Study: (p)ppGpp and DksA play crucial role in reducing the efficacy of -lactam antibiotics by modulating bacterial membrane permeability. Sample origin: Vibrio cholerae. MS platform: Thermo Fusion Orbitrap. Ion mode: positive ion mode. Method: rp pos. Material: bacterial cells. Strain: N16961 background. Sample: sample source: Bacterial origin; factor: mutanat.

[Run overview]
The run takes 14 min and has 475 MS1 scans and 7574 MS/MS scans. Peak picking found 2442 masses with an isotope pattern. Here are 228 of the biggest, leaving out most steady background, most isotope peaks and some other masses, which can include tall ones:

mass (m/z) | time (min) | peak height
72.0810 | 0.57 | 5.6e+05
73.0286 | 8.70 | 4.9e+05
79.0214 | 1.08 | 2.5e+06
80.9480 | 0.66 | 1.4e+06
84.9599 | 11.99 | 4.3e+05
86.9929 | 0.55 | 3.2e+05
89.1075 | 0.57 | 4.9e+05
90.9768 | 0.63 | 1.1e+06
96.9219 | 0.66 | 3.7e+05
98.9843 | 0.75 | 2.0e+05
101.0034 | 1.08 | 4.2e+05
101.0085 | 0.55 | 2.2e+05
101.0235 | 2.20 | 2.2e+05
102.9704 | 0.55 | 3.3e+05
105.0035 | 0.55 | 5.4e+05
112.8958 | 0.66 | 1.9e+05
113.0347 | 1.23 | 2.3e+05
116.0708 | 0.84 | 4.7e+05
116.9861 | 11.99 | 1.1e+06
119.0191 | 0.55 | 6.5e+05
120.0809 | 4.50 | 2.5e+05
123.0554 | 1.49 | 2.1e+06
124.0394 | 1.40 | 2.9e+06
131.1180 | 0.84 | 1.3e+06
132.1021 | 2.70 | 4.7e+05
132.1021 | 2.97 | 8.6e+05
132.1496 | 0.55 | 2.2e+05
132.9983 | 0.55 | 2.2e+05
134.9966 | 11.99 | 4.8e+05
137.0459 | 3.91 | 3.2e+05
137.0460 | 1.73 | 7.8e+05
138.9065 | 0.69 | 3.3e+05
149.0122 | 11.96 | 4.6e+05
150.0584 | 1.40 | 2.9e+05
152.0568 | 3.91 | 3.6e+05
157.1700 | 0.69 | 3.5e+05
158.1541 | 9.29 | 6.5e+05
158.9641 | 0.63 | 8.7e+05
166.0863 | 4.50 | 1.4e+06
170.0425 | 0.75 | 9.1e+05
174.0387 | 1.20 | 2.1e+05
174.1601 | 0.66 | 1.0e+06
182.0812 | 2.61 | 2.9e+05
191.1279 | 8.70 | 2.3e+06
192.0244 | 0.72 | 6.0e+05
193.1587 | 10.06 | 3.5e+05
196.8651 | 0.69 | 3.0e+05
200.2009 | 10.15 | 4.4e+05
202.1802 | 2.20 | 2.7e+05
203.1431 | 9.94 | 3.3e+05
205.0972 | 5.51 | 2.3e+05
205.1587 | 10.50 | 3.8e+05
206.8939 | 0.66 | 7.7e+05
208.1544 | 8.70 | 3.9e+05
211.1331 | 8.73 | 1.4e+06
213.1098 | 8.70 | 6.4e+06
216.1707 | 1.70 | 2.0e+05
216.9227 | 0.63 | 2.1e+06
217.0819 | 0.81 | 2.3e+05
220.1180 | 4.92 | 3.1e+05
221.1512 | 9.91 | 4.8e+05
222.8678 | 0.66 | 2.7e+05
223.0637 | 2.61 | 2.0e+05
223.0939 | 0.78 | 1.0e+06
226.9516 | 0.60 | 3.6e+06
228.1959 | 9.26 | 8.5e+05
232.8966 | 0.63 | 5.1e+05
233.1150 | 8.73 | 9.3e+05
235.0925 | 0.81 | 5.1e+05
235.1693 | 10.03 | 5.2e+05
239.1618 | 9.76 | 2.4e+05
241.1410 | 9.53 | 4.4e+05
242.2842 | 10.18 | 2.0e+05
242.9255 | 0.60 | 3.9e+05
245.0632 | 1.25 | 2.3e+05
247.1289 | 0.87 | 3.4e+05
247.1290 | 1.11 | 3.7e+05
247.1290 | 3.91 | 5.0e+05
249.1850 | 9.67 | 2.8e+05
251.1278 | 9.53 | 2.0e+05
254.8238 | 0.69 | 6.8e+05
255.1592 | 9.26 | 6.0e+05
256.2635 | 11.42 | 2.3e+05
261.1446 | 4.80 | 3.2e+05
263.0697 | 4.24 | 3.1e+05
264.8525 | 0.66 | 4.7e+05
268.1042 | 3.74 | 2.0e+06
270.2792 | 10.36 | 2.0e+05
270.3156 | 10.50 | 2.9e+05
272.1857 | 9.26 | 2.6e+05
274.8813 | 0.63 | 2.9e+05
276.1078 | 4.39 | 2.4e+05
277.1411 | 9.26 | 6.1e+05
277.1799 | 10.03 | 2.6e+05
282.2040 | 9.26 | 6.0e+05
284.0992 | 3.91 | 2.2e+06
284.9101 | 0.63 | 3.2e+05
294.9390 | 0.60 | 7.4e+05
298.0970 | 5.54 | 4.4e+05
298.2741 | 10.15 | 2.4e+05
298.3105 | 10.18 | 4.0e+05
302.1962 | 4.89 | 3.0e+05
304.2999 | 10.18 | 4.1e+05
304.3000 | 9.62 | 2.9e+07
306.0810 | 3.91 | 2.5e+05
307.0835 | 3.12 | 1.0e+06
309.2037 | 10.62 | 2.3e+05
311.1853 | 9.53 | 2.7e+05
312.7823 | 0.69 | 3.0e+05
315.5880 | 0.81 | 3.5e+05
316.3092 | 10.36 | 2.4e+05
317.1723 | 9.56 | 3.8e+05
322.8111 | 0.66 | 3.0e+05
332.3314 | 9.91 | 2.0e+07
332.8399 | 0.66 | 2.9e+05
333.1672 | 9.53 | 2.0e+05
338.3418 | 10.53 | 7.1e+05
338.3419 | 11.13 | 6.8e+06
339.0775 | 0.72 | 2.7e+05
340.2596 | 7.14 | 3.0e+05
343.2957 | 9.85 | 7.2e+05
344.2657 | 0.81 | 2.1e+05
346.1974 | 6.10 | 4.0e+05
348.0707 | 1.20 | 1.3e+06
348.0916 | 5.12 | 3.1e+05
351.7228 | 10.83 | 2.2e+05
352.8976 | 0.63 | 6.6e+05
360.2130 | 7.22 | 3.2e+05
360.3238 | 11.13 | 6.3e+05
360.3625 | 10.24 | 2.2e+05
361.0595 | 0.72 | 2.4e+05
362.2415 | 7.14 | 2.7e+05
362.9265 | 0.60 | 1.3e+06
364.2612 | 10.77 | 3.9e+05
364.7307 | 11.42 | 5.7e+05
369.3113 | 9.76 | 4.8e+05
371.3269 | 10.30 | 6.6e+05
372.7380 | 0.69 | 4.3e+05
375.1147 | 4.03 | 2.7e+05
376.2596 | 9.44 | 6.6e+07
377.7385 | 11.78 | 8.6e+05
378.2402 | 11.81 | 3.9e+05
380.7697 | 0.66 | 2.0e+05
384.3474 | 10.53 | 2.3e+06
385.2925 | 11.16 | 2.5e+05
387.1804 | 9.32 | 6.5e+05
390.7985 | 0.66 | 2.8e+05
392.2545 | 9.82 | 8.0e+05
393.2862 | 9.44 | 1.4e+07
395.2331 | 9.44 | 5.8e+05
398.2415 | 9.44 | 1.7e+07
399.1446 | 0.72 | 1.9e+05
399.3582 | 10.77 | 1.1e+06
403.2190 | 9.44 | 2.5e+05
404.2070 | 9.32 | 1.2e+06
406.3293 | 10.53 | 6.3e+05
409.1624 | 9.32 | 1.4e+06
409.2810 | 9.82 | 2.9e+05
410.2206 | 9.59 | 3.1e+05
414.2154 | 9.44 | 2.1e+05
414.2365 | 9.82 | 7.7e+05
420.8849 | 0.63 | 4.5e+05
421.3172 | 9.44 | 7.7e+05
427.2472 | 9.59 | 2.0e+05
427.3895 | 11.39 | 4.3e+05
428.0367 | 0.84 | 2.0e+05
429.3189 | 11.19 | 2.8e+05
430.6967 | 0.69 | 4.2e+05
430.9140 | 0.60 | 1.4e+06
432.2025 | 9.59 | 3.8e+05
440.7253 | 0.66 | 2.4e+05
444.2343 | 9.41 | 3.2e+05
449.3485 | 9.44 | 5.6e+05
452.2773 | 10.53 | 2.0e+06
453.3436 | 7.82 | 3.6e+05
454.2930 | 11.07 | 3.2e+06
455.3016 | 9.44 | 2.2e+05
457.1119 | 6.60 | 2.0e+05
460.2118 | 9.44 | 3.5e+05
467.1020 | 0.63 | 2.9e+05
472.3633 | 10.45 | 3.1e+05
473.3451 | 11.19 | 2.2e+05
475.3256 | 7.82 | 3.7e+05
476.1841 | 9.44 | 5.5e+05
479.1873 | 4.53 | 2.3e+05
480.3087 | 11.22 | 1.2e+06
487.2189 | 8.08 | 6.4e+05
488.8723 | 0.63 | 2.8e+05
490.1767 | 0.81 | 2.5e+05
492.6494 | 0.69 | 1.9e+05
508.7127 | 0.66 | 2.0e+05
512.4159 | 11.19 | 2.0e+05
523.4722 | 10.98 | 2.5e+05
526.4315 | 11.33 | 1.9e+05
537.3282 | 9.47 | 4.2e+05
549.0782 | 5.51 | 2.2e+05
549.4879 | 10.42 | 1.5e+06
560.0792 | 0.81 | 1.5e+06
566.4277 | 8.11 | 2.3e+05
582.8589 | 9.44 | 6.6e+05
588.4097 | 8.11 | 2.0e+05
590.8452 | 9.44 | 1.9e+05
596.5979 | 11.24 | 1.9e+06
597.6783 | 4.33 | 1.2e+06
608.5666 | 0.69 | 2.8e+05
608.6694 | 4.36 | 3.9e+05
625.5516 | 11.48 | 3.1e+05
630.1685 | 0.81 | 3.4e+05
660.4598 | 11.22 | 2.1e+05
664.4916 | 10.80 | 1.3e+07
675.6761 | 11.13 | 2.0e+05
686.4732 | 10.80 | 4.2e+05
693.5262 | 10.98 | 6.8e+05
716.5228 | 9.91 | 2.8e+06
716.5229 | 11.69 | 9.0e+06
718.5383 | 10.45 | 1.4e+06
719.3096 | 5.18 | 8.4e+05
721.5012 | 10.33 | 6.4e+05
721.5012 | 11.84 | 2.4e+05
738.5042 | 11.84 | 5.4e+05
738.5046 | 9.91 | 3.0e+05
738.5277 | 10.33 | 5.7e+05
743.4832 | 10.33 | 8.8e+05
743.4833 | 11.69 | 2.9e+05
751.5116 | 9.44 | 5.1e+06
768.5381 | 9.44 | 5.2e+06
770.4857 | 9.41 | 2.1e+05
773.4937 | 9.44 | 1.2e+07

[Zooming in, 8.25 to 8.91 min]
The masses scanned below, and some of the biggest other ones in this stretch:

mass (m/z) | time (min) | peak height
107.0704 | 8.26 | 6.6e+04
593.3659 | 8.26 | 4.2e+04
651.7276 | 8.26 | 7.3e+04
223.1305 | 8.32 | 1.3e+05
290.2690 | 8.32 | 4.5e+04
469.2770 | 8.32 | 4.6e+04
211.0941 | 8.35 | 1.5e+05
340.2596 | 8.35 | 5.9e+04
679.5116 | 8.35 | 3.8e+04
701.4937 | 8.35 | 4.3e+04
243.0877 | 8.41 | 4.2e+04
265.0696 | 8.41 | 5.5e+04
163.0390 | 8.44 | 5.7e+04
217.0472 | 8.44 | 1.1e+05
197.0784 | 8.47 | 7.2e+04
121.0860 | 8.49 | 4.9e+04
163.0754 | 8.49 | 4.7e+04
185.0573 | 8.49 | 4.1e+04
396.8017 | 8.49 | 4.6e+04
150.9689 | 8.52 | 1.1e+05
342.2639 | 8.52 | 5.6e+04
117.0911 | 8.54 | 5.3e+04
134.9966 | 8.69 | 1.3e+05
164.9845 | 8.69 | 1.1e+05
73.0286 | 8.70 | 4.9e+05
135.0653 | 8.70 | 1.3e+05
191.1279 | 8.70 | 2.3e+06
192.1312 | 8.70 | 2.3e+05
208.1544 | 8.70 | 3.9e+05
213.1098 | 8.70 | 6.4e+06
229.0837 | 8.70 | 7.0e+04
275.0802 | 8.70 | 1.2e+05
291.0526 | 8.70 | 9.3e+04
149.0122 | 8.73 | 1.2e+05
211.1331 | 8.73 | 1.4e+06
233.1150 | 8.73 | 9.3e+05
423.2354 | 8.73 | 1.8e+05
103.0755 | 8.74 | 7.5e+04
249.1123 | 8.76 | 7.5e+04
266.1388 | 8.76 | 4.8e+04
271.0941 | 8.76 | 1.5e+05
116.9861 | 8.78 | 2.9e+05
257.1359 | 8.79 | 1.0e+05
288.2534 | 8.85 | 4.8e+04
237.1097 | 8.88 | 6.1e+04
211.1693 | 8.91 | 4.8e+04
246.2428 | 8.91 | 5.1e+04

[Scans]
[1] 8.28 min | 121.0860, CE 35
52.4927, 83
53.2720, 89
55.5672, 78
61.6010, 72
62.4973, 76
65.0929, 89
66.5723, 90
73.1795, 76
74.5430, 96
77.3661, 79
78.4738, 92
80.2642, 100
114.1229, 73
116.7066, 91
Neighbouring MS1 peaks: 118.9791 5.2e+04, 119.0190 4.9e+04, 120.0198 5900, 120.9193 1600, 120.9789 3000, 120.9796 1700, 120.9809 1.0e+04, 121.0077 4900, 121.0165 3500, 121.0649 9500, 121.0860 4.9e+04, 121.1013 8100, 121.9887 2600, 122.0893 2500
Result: Best ion formula, uncertain: C5H13O3+. This scan alone may not settle the call. Much of the strong signal is not assigned to this ion.

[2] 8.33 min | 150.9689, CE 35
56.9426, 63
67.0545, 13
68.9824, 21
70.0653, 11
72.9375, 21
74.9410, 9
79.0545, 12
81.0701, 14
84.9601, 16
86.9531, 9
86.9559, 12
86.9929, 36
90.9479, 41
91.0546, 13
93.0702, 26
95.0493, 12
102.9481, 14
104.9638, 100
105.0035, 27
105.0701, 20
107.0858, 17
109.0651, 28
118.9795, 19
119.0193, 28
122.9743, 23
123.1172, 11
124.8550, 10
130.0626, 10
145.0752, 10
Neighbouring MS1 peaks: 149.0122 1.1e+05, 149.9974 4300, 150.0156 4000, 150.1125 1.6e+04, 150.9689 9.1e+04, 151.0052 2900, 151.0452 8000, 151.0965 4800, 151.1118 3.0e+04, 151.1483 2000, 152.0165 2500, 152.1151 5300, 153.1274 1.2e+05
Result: Reads as inorganic or metal-containing ion.

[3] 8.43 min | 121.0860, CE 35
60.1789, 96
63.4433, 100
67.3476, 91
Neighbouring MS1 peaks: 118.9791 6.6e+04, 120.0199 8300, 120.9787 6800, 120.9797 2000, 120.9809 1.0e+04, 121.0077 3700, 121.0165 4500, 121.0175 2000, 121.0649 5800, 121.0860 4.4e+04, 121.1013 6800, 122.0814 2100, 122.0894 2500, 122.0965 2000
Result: Best ion formula, uncertain: C5H13O3+. This scan alone may not settle the call. Much of the strong signal is not assigned to this ion.

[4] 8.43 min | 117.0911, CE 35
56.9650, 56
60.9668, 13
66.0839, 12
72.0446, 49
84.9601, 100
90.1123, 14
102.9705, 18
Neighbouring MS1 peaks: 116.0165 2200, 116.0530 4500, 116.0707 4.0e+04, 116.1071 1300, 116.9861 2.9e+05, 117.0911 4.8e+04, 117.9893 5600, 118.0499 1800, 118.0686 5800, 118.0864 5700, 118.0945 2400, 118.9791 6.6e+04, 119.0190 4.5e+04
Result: Ion C6H13O2+, likely [M+H]+ of C6H12O2; structure open. Much of the strong signal is not assigned to this ion. The spectrum may be mixed.

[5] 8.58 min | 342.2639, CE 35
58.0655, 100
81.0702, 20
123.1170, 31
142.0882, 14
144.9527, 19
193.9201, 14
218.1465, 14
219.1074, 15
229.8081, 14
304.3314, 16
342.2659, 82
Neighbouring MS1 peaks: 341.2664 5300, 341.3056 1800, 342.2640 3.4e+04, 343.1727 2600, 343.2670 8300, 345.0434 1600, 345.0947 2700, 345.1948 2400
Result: Best ion formula, uncertain: C19H36NO4+.
Chance of each structure for C19H35NO4 [M+H]+: 17% CC1(C)CC(OC(=O)CCCCCCCCC(=O)O)CC(C)(C)N1; 4% CCC(C)(CC(C)(C)C(=O)O)C(=O)OC1CC(C)(C)NC(C)(C)C1; 4% COC(=O)C(C)(C)CC(C)(C)C(=O)OC1CC(C)(C)NC(C)(C)C1; 75% something else
Peaks: 58.0655: C3H8N+; 81.0702: C6H9+; 123.1170: C9H15+; 342.2659: precursor

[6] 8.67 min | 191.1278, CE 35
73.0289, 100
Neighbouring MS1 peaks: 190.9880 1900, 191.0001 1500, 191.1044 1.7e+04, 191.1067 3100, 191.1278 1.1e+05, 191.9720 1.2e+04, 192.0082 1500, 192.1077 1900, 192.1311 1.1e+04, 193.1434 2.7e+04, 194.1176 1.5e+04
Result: Ion C9H19O4+, likely [M+H]+ of C9H18O4; structure open.
Chance of each structure for C9H18O4 [M+H]+: 26% 2-(2-butoxyethoxy)ethyl formate, CCCCOCCOCCOC=O; 74% something else
Peaks: 73.0289: C3H5O2+

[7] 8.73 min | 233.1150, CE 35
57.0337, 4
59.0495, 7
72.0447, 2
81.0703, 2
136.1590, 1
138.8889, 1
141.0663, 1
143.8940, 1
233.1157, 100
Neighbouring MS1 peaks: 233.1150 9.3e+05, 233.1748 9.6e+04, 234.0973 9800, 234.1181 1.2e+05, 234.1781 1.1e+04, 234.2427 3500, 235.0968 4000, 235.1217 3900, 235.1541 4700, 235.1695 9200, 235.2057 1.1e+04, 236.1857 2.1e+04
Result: The ion is C12H18NaO3+. This ion alone may not settle the call.
Peaks: 57.0337: C3H5O+; 59.0495: C3H7O+; 81.0703: C6H9+; 233.1157: precursor

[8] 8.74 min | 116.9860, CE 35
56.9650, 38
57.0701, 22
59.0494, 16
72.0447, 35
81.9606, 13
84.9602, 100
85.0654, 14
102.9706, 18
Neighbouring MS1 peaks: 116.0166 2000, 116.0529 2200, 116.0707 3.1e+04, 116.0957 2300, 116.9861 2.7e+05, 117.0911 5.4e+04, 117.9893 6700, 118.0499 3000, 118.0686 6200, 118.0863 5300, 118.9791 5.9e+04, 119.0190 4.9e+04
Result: Reads as inorganic or metal-containing ion. This scan alone may not settle the call.

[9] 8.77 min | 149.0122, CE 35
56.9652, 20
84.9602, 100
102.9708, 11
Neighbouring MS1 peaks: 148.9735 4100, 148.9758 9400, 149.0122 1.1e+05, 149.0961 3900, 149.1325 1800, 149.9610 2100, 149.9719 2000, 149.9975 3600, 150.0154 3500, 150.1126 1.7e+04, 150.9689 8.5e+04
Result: Probably not a sample metabolite as such: calcium adduct ion, CaC3H9O4+.

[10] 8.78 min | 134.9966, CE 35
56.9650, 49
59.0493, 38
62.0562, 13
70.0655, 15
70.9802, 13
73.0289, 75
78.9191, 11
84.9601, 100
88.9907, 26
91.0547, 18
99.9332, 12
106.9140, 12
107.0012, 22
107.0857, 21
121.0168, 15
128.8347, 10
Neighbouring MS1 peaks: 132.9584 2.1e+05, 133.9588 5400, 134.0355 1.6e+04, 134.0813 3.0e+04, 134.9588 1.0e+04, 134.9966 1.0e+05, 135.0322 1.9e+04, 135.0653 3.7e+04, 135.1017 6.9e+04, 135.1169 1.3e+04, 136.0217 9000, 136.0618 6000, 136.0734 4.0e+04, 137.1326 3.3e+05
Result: Reads as metal adduct ion. This scan alone may not settle the call. The spectrum may be mixed.

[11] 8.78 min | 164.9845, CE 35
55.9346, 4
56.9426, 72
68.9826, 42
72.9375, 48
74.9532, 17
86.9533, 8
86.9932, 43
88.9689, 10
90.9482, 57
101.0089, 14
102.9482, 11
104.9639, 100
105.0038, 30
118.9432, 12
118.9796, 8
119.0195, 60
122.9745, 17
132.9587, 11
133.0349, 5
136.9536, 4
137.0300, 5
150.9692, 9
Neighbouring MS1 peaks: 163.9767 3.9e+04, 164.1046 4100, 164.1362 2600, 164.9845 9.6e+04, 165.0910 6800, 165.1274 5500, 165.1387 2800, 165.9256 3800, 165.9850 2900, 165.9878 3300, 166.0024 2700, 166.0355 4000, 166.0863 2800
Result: Reads as inorganic or metal-containing ion.

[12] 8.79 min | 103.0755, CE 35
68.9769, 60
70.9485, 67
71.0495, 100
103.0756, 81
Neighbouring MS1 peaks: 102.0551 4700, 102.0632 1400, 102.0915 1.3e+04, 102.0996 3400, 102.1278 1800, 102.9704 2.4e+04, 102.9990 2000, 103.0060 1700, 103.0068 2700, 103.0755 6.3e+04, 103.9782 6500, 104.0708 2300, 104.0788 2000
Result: Ion C5H11O2+, likely [M+H]+ of C5H10O2; structure open.

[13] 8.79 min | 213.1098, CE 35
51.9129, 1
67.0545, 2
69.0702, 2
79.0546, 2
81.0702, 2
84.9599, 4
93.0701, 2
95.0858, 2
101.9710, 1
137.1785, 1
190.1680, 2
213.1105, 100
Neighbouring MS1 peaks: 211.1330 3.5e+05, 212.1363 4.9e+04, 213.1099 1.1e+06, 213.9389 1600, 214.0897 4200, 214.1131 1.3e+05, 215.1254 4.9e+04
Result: Elutes with scan 6, and together they fit one molecule, C9H18O4, as [M+H]+ there and [M+Na]+ here. The ion is then C9H18NaO4+.
Peaks: 67.0545: C5H7+; 69.0702: C5H9+; 79.0546: C6H7+; 81.0702: C6H9+; 93.0701: C7H9+; 95.0858: C7H11+; 213.1105: precursor

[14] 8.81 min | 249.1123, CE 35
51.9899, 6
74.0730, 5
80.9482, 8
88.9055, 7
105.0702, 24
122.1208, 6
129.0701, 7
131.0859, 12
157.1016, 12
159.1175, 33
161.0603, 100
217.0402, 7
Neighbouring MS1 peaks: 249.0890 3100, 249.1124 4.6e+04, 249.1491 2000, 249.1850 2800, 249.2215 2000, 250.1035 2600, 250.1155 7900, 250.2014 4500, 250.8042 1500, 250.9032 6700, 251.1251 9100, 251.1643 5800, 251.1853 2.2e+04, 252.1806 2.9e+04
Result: Ion C14H17O4+, likely [M+H]+ of C14H16O4; structure open.
Peaks: 105.0702: C8H9+; 129.0701: C10H9+; 131.0859: C10H11+; 157.1016: C12H13+ (loss of C2H4O4); 159.1175: C12H15+ (loss of C2H2O4); 161.0603: C10H9O2+ (loss of C4H8O2)

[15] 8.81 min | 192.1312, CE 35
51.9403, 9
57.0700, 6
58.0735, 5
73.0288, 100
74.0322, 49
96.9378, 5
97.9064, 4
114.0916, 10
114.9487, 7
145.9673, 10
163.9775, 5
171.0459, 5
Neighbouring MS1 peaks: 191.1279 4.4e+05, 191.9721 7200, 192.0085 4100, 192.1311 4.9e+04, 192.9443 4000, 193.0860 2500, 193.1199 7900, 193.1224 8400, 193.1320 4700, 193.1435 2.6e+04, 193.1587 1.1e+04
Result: Ion C9H19O4+, likely [M+H]+ of C9H18O4; structure open. The selected precursor is its M+1 isotope peak.

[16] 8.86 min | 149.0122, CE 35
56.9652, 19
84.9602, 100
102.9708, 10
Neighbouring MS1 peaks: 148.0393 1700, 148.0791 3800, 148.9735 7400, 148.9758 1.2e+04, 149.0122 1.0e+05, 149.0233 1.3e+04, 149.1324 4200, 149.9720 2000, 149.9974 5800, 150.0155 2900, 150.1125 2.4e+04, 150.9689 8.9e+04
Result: Probably not a sample metabolite as such: calcium adduct ion, CaC3H9O4+.

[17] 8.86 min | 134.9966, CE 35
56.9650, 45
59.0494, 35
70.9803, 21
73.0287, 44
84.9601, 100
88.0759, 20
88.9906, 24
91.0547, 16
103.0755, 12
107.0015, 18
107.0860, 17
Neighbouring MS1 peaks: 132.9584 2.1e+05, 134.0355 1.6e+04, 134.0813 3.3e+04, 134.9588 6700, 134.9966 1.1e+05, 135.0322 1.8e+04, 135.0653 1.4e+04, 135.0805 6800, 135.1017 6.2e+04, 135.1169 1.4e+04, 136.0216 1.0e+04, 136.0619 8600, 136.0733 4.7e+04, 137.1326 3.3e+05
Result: Reads as metal adduct ion. The spectrum may be mixed.

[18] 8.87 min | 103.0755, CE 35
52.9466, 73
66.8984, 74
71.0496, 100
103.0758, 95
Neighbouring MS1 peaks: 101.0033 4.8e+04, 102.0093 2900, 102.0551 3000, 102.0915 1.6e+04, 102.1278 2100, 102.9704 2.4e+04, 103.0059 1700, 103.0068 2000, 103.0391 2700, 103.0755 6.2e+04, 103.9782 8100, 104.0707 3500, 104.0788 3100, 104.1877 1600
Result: Ion C5H11O2+, likely [M+H]+ of C5H10O2; structure open.

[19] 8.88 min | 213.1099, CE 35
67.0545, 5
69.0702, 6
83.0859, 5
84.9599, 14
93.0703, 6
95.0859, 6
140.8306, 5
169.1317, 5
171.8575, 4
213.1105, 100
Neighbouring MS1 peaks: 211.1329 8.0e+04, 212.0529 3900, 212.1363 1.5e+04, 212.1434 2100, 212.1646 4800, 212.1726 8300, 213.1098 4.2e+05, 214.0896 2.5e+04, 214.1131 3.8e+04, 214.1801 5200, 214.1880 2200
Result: This mass peaks at the same time as that of scan 6, and together they fit one molecule, C9H18O4, as [M+H]+ there and [M+Na]+ here. The ion is then C9H18NaO4+.

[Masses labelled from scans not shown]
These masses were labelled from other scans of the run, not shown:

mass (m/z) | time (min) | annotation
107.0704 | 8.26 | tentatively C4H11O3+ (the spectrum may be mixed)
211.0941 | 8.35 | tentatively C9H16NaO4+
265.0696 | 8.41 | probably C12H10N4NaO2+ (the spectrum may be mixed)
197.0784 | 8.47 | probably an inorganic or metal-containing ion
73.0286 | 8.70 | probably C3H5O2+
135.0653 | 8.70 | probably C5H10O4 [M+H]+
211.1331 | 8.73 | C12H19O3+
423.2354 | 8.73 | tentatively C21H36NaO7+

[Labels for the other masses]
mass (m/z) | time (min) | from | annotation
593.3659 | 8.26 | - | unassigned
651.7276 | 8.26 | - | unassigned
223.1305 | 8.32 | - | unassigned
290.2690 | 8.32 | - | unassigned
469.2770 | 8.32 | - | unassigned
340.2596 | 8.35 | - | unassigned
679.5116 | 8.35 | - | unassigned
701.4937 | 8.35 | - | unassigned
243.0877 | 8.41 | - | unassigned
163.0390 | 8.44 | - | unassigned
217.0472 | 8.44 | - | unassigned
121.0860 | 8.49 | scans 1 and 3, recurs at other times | tentatively C5H13O3+ (the spectrum may be mixed) (perhaps background, or a peak's tail)
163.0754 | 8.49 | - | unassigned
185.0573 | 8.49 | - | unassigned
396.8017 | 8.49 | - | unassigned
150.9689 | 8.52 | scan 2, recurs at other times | probably an inorganic or metal-containing ion (perhaps background, or a peak's tail)
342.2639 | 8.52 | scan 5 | tentatively C19H36NO4+
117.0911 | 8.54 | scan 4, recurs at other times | probably C6H12O2 [M+H]+ (the spectrum may be mixed) (perhaps background, or a peak's tail)
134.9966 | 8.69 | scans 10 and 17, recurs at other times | probably a metal adduct ion (perhaps background, or a peak's tail)
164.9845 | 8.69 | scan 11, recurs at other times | probably an inorganic or metal-containing ion (perhaps background, or a peak's tail)
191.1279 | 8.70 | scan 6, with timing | probably [M+H]+ of the molecule that gives 213.1098 (C9H18O4)
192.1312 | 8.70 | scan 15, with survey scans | probably an isotope peak of 191.1279
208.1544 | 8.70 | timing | probably [M+NH4]+ of the molecule that gives 213.1098 (C9H18O4)
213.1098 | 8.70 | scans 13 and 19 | probably C9H18O4 [M+Na]+
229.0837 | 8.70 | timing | probably [M+K]+ of the molecule that gives 213.1098 (C9H18O4)
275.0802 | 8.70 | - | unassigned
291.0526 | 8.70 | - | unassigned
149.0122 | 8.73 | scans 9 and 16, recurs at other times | probably a calcium adduct ion (perhaps background, or a peak's tail)
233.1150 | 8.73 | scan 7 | probably C12H18NaO3+
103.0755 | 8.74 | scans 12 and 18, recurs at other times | probably C5H10O2 [M+H]+ (perhaps background, or a peak's tail)
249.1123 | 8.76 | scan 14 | probably C14H16O4 [M+H]+
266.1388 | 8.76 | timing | probably [M+NH4]+ of the molecule that gives 249.1123 (C14H16O4)
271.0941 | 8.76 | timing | probably [M+Na]+ of the molecule that gives 249.1123 (C14H16O4)
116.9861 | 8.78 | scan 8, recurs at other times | probably an inorganic or metal-containing ion (perhaps background, or a peak's tail)
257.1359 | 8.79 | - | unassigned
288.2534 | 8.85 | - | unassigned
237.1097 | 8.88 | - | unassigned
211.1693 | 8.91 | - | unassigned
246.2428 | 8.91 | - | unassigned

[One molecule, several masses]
- At 8.70 min, 4 masses probably come from one molecule, C9H18O4: 213.1098 [M+Na]+, 191.1279 [M+H]+, 208.1544 [M+NH4]+ and 229.0837 [M+K]+.
- At 8.76 min, 3 masses probably come from one molecule, C14H16O4: 249.1123 [M+H]+, 271.0941 [M+Na]+ and 266.1388 [M+NH4]+.